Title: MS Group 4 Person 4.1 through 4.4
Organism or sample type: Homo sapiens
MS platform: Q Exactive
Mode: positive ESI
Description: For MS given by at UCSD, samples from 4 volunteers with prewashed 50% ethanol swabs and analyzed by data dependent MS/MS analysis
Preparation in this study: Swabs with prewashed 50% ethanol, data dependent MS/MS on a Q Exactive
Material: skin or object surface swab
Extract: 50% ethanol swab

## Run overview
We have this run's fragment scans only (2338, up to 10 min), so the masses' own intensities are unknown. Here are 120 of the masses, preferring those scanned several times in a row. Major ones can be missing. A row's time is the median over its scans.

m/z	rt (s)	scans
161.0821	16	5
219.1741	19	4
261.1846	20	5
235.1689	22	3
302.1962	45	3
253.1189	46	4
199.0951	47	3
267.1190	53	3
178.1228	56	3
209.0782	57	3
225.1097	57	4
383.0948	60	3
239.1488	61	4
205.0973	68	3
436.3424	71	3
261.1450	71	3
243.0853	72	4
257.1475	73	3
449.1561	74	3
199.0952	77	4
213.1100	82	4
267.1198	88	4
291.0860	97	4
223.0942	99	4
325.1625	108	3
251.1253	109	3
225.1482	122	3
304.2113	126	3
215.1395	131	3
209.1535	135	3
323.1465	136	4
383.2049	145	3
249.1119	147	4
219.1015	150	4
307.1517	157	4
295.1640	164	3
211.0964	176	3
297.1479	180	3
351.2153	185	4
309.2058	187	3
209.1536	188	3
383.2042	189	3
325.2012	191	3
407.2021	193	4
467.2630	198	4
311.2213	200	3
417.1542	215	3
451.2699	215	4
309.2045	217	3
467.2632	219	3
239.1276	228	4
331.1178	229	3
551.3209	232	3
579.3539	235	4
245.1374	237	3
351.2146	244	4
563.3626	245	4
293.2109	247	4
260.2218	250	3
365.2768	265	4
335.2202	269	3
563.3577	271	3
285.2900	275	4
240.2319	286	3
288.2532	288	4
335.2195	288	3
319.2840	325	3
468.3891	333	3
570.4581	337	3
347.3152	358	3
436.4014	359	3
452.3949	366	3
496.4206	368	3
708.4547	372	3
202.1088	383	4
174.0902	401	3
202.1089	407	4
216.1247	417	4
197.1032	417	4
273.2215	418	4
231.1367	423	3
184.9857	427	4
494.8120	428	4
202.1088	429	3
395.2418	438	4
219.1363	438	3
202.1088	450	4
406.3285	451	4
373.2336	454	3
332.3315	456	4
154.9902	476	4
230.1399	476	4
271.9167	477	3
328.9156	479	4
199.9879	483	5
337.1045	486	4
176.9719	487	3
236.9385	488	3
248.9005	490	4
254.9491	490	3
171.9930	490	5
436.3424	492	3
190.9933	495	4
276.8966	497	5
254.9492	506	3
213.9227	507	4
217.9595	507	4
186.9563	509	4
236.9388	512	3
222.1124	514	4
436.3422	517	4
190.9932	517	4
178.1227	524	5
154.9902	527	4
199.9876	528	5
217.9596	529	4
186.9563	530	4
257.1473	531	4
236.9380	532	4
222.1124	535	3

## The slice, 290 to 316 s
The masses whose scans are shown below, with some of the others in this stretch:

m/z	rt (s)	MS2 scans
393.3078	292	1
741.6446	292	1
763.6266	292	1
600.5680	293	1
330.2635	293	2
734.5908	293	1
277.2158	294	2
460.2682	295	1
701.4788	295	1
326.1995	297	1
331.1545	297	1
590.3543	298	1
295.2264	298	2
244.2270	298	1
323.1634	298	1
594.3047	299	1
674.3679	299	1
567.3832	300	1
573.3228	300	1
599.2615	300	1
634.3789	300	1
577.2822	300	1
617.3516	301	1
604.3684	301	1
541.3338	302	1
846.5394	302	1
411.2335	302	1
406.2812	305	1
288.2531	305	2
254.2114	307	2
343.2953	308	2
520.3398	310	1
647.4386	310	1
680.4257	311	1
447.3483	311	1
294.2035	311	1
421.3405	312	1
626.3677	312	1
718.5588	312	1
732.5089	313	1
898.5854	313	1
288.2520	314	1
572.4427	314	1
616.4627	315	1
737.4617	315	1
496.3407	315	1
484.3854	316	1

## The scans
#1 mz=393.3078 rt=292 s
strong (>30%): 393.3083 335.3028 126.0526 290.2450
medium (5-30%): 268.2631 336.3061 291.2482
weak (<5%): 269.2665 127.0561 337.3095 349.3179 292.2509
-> [M+Na]+ of C21H42N2O3; probably Myristamidopropyl betaine, CCCCCCCCCCCCCC(=O)NCCC[N+](C)(C)CC(=O)[O-] or a near isomer. Class: Carboxylic acids and derivatives.
Fragment ions:
- 393.3083 C21H42N2NaO3+ precursor
- 335.3028 C19H40N2NaO+
- 290.2450 C17H33NNaO+
- 268.2631 C17H34NO+
- 126.0526 C4H9NNaO2+

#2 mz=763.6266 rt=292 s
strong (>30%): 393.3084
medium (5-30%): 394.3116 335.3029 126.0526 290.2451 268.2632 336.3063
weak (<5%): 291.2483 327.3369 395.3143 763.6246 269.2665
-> Comes out with scan 1, and together they fit one molecule, C21H42N2O3, as [M+Na]+ there and [2M+Na]+ here. That would make the ion C42H84N4NaO6+.
Fragment ions:
- 763.6246 C42H84N4NaO6+ precursor
- 268.2632 C17H34NO+
- 126.0526 C4H9NNaO2+

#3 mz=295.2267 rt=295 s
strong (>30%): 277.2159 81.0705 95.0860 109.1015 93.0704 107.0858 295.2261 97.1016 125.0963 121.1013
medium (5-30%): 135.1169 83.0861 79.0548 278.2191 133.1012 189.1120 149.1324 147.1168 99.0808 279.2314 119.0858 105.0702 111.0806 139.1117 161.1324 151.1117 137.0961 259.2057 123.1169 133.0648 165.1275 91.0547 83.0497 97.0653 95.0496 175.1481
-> Ion formula C18H31O3+; adduct and structure open.
Fragment ions:
- 295.2261 C18H31O3+ precursor
- 277.2159 C18H29O2+
- 259.2057 C18H27O+
- 175.1481 C13H19+
- 165.1275 C11H17O+
- 161.1324 C12H17+
- 151.1117 C10H15O+
- 149.1324 C11H17+
- 147.1168 C11H15+
- 139.1117 C9H15O+
- 137.0961 C9H13O+
- 135.1169 C10H15+
- 133.1012 C10H13+
- 133.0648 C9H9O+
- 125.0963 C8H13O+
- 123.1169 C9H15+
- 121.1013 C9H13+
- 119.0858 C9H11+
- 111.0806 C7H11O+
- 109.1015 C8H13+
- 107.0858 C8H11+
- 105.0702 C8H9+
- 99.0808 C6H11O+
- 97.1016 C7H13+
- 97.0653 C6H9O+
- 95.0860 C7H11+
- 95.0496 C6H7O+
- 93.0704 C7H9+
- 91.0547 C7H7+
- 83.0861 C6H11+
- 83.0497 C5H7O+
- 81.0705 C6H9+
- 79.0548 C6H7+

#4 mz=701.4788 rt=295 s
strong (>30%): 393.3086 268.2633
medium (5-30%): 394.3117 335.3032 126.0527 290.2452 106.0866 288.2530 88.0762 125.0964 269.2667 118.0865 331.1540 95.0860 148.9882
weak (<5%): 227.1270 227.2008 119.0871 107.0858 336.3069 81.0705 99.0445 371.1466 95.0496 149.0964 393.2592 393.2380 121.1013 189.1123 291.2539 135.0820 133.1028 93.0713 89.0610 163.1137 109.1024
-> Fragments with one fitting formula: 125.0964 C8H13O+, 118.0865 C5H12NO2+, 106.0866 C4H12NO2+, 95.0860 C7H11+, 88.0762 C4H10NO+.

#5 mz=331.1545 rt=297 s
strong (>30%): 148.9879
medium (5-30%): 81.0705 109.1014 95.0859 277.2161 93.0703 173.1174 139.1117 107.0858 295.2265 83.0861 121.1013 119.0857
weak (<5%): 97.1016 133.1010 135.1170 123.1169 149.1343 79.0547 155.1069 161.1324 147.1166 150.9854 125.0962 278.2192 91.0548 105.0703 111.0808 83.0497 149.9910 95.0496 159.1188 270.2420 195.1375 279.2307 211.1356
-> Fragments with one fitting formula: 173.1174 C9H17O3+, 139.1117 C9H15O+, 121.1013 C9H13+, 119.0857 C9H11+, 109.1014 C8H13+, 107.0858 C8H11+, 95.0859 C7H11+, 93.0703 C7H9+, 83.0861 C6H11+, 81.0705 C6H9+.

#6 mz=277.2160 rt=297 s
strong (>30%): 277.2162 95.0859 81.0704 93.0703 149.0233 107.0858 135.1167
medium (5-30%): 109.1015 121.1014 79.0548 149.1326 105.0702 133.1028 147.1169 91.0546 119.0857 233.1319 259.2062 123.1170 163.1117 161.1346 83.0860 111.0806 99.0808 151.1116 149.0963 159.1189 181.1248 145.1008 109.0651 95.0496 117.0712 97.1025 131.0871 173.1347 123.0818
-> Ion formula C18H29O2+; adduct and structure open.
Fragment ions:
- 277.2162 C18H29O2+ precursor
- 259.2062 C18H27O+
- 163.1117 C11H15O+
- 151.1116 C10H15O+
- 149.1326 C11H17+
- 149.0963 C10H13O+
- 147.1169 C11H15+
- 145.1008 C11H13+
- 135.1167 C10H15+
- 123.1170 C9H15+
- 121.1014 C9H13+
- 119.0857 C9H11+
- 111.0806 C7H11O+
- 109.1015 C8H13+
- 109.0651 C7H9O+
- 107.0858 C8H11+
- 105.0702 C8H9+
- 99.0808 C6H11O+
- 95.0859 C7H11+
- 95.0496 C6H7O+
- 93.0703 C7H9+
- 91.0546 C7H7+
- 83.0860 C6H11+
- 81.0704 C6H9+
- 79.0548 C6H7+

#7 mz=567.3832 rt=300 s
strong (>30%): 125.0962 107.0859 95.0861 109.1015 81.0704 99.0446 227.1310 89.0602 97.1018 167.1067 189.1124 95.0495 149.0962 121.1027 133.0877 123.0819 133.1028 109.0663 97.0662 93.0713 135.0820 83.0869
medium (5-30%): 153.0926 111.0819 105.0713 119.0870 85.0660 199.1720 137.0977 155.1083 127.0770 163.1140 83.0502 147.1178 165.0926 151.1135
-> Fragments with one fitting formula: 149.0962 C10H13O+, 125.0962 C8H13O+, 109.1015 C8H13+, 107.0859 C8H11+, 99.0446 C5H7O2+, 97.1018 C7H13+, 95.0861 C7H11+, 95.0495 C6H7O+, 89.0602 C4H9O2+, 81.0704 C6H9+. Often a marker: 89.0602 (polyethylene glycol unit); isomers are possible.

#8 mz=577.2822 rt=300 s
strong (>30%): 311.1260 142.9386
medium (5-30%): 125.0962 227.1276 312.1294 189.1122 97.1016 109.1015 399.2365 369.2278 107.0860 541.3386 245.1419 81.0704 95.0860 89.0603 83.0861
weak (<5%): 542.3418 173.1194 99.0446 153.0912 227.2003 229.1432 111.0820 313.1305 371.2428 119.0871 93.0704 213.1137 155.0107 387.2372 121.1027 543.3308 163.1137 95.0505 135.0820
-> Fragments with one fitting formula: 125.0962 C8H13O+, 109.1015 C8H13+, 107.0860 C8H11+, 97.1016 C7H13+, 95.0860 C7H11+, 89.0603 C4H9O2+, 83.0861 C6H11+, 81.0704 C6H9+.

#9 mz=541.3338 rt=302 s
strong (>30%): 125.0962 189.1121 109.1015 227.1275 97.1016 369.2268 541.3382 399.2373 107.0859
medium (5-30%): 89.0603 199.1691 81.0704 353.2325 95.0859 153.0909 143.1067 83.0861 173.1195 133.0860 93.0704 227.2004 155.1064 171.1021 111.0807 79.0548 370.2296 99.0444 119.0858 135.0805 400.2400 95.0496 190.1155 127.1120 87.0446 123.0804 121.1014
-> Best ion formula, uncertain: C27H50NaO9+. The call may need more than this one scan.
Structure candidates for C27H50O9 [M+Na]+, most likely first:
- CCCCCCCCC(CC(=O)O)OC(=O)CC(CCCCCCC)OC1OC(C)C(O)C(O)C1O (in silico): 10%
- CCCCCCCC(CC(=O)OC)OC(=O)CC(CCCCCCC)OC1OC(C)C(O)C(O)C1O (in silico): 4%
- other: 86%
Fragment ions:
- 541.3382 C27H50NaO9+ precursor
- 399.2373 C21H35O7+
- 369.2268 C20H33O6+
- 353.2325 C20H33O5+
- 227.2004 C14H27O2+
- 227.1275 C12H19O4+
- 199.1691 C12H23O2+
- 189.1121 C9H17O4+
- 171.1021 C9H15O3+
- 155.1064 C9H15O2+
- 153.0909 C9H13O2+
- 143.1067 C8H15O2+
- 135.0805 C9H11O+
- 133.0860 C6H13O3+
- 127.1120 C8H15O+
- 125.0962 C8H13O+
- 123.0804 C8H11O+
- 121.1014 C9H13+
- 119.0858 C9H11+
- 111.0807 C7H11O+
- 109.1015 C8H13+
- 107.0859 C8H11+
- 99.0444 C5H7O2+
- 97.1016 C7H13+
- 95.0859 C7H11+
- 95.0496 C6H7O+
- 93.0704 C7H9+
- 89.0603 C4H9O2+
- 87.0446 C4H7O2+
- 83.0861 C6H11+
- 81.0704 C6H9+
- 79.0548 C6H7+

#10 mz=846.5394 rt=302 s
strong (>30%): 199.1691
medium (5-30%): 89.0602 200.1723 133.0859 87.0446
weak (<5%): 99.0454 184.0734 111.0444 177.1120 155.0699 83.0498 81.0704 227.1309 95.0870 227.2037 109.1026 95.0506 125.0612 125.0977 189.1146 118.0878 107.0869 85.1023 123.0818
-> Best ion formula, uncertain: C38H81NNaO17+. This ion alone may not settle the call.
Fragment ions:
- 199.1691 C12H23O2+
- 133.0859 C6H13O3+
- 89.0602 C4H9O2+
- 87.0446 C4H7O2+

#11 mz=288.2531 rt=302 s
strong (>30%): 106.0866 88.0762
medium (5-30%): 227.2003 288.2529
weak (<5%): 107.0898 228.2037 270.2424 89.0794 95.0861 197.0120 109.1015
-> [M+H]+ of C16H33NO3: Lauryl diethanolamide, CCCCCCCCCCCC(=O)N(CCO)CCO, or an isomer much like it.
Structure candidates for C16H33NO3 [M+H]+, most likely first:
- Lauryl diethanolamide, CCCCCCCCCCCC(=O)N(CCO)CCO: 14%
- other: 86%
Fragment ions:
- 288.2529 C16H34NO3+ precursor
- 227.2003 C14H27O2+
- 106.0866 C4H12NO2+
- 88.0762 C4H10NO+

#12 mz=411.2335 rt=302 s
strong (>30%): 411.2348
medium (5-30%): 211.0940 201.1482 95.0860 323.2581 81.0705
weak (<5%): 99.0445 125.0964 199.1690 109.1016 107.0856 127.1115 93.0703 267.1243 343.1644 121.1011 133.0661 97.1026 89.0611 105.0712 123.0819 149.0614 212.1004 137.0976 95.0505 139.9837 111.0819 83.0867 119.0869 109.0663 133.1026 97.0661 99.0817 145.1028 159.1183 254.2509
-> Best ion formula, uncertain: C20H36NaO7+.
Fragment ions:
- 411.2348 C20H36NaO7+ precursor
- 211.0940 C9H16NaO4+
- 201.1482 C11H21O3+
- 199.1690 C12H23O2+
- 127.1115 C8H15O+
- 125.0964 C8H13O+
- 121.1011 C9H13+
- 109.1016 C8H13+
- 107.0856 C8H11+
- 99.0445 C5H7O2+
- 95.0860 C7H11+
- 93.0703 C7H9+
- 81.0705 C6H9+

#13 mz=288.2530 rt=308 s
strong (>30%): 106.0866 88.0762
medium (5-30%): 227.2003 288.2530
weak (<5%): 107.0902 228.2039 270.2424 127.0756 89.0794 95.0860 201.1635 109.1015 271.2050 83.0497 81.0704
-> [M+H]+ of C16H33NO3: Lauryl diethanolamide, CCCCCCCCCCCC(=O)N(CCO)CCO, or an isomer much like it.
Structure candidates for C16H33NO3 [M+H]+, most likely first:
- Lauryl diethanolamide, CCCCCCCCCCCC(=O)N(CCO)CCO: 13%
- other: 87%
Fragment ions:
- 288.2530 C16H34NO3+ precursor
- 227.2003 C14H27O2+
- 106.0866 C4H12NO2+
- 88.0762 C4H10NO+

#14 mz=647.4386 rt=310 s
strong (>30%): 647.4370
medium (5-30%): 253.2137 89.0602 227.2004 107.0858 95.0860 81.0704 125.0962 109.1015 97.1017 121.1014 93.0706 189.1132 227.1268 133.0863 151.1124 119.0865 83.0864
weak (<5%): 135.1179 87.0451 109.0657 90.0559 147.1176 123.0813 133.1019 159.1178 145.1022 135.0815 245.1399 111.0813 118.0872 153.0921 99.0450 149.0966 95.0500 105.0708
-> Fragments with one fitting formula: 151.1124 C10H15O+, 149.0966 C10H13O+, 133.0863 C6H13O3+, 125.0962 C8H13O+, 121.1014 C9H13+, 109.1015 C8H13+, 107.0858 C8H11+, 97.1017 C7H13+, 95.0860 C7H11+, 89.0602 C4H9O2+, 81.0704 C6H9+. Often a marker: 133.0863 (polyethylene glycol unit), 89.0602 (polyethylene glycol unit); isomers are possible.

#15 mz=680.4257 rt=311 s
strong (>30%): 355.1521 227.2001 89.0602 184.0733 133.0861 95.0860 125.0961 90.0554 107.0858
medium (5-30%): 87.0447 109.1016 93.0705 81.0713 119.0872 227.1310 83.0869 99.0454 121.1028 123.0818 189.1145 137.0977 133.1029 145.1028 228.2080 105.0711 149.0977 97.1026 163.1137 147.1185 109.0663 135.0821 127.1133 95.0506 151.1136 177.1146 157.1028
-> Precursor ion composition C37H63NO8P+; no structure assigned.
Fragment ions:
- 355.1521 C14H28O8P+
- 227.2001 C14H27O2+
- 227.1310 C15H17NO+•
- 189.1145 C12H15NO+•
- 184.0733 C5H15NO4P+
- 125.0961 C8H13O+
- 109.1016 C8H13+
- 107.0858 C8H11+
- 95.0860 C7H11+
- 93.0705 C7H9+
- 90.0554 C3H8NO2+
- 87.0447 C4H7O2+

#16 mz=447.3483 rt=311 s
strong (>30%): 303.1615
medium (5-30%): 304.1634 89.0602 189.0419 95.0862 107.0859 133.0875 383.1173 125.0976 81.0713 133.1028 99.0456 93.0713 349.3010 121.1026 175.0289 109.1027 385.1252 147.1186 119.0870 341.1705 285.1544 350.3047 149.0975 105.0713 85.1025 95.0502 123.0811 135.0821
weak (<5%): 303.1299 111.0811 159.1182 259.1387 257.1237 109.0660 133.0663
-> Fragments with one fitting formula: 123.0811 C8H11O+, 107.0859 C8H11+, 95.0862 C7H11+, 89.0602 C4H9O2+. Often a marker: 89.0602 (polyethylene glycol unit); isomers are possible.

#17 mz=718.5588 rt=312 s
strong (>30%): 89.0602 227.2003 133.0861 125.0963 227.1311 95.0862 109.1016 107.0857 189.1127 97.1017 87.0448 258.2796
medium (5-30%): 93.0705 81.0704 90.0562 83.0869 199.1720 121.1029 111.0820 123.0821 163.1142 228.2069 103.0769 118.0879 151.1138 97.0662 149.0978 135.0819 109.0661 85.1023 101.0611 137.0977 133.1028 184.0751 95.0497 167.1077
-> Fragments with one fitting formula: 133.0861 C6H13O3+, 125.0963 C8H13O+, 109.1016 C8H13+, 107.0857 C8H11+, 97.1017 C7H13+, 95.0862 C7H11+, 95.0497 C6H7O+, 93.0705 C7H9+, 89.0602 C4H9O2+, 81.0704 C6H9+. Often a marker: 133.0861 (polyethylene glycol unit), 89.0602 (polyethylene glycol unit); isomers are possible.

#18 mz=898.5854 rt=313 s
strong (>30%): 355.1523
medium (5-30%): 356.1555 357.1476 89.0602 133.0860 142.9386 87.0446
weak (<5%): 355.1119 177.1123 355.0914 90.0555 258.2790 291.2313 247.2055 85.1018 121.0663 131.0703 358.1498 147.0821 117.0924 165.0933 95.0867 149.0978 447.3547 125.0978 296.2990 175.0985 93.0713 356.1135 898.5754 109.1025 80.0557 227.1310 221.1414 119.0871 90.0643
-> Fragments with one fitting formula: 133.0860 C6H13O3+, 89.0602 C4H9O2+, 87.0446 C4H7O2+. Often a marker: 89.0602 (polyethylene glycol unit); isomers are possible.

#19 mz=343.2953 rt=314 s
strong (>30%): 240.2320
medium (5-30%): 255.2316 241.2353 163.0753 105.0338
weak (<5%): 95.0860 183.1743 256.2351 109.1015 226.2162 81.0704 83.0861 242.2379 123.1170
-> Ion formula C19H39N2O3+; adduct and structure open.
Fragment ions:
- 255.2316 C16H31O2+
- 240.2320 C15H30NO+
- 163.0753 C10H11O2+
- 105.0338 C7H5O+

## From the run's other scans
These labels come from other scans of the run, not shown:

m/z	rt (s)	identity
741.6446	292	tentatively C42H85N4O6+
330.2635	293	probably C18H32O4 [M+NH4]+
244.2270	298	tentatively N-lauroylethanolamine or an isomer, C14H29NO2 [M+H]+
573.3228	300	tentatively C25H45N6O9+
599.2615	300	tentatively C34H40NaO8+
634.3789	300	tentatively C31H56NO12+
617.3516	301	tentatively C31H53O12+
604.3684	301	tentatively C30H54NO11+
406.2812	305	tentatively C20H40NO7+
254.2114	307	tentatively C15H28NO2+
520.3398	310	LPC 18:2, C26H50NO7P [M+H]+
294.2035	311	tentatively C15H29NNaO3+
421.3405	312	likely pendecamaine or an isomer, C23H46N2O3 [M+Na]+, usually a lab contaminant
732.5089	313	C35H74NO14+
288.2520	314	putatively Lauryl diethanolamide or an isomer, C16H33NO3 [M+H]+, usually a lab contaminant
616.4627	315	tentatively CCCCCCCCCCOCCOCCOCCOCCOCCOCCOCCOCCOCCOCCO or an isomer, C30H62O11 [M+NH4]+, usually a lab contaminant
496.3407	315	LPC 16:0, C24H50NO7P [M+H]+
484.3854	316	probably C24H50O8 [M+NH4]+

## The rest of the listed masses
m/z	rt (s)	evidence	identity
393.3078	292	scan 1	likely Myristamidopropyl betaine or an isomer, C21H42N2O3 [M+Na]+, usually a lab contaminant
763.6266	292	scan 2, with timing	probably [2M+Na]+ of the molecule that gives 393.3078 (likely Myristamidopropyl betaine or an isomer), usually a lab contaminant
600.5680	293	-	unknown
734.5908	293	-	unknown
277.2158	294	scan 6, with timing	probably [M+H-2H2O]+ of the molecule that gives 330.2635 (C18H32O4)
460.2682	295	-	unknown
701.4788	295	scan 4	unknown
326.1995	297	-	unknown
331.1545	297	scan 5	unknown
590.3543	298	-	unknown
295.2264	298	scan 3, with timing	probably [M+H-H2O]+ of the molecule that gives 330.2635 (C18H32O4)
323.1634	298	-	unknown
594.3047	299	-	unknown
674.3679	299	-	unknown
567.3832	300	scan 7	unknown
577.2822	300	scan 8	unknown
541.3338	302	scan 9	tentatively C27H50NaO9+
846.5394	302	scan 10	tentatively C38H81NNaO17+
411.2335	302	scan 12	tentatively C20H36NaO7+
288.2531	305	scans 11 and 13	Lauryl diethanolamide or an isomer, C16H33NO3 [M+H]+, usually a lab contaminant
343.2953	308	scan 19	C19H39N2O3+
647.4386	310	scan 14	unknown
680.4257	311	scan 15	C37H63NO8P+, in a PEG-type series, so probably a contaminant
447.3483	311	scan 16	unknown
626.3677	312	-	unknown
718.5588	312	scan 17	unknown
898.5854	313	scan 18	unknown
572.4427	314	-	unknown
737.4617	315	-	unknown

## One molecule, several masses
- At 292 s, 2 masses probably come from one molecule, likely Myristamidopropyl betaine or an isomer (C21H42N2O3), usually a lab contaminant: 393.3078 [M+Na]+ and 763.6266 [2M+Na]+.
- At 293 s, 3 masses probably come from one molecule, C18H32O4: 330.2635 [M+NH4]+, 295.2264 [M+H-H2O]+ and 277.2158 [M+H-2H2O]+.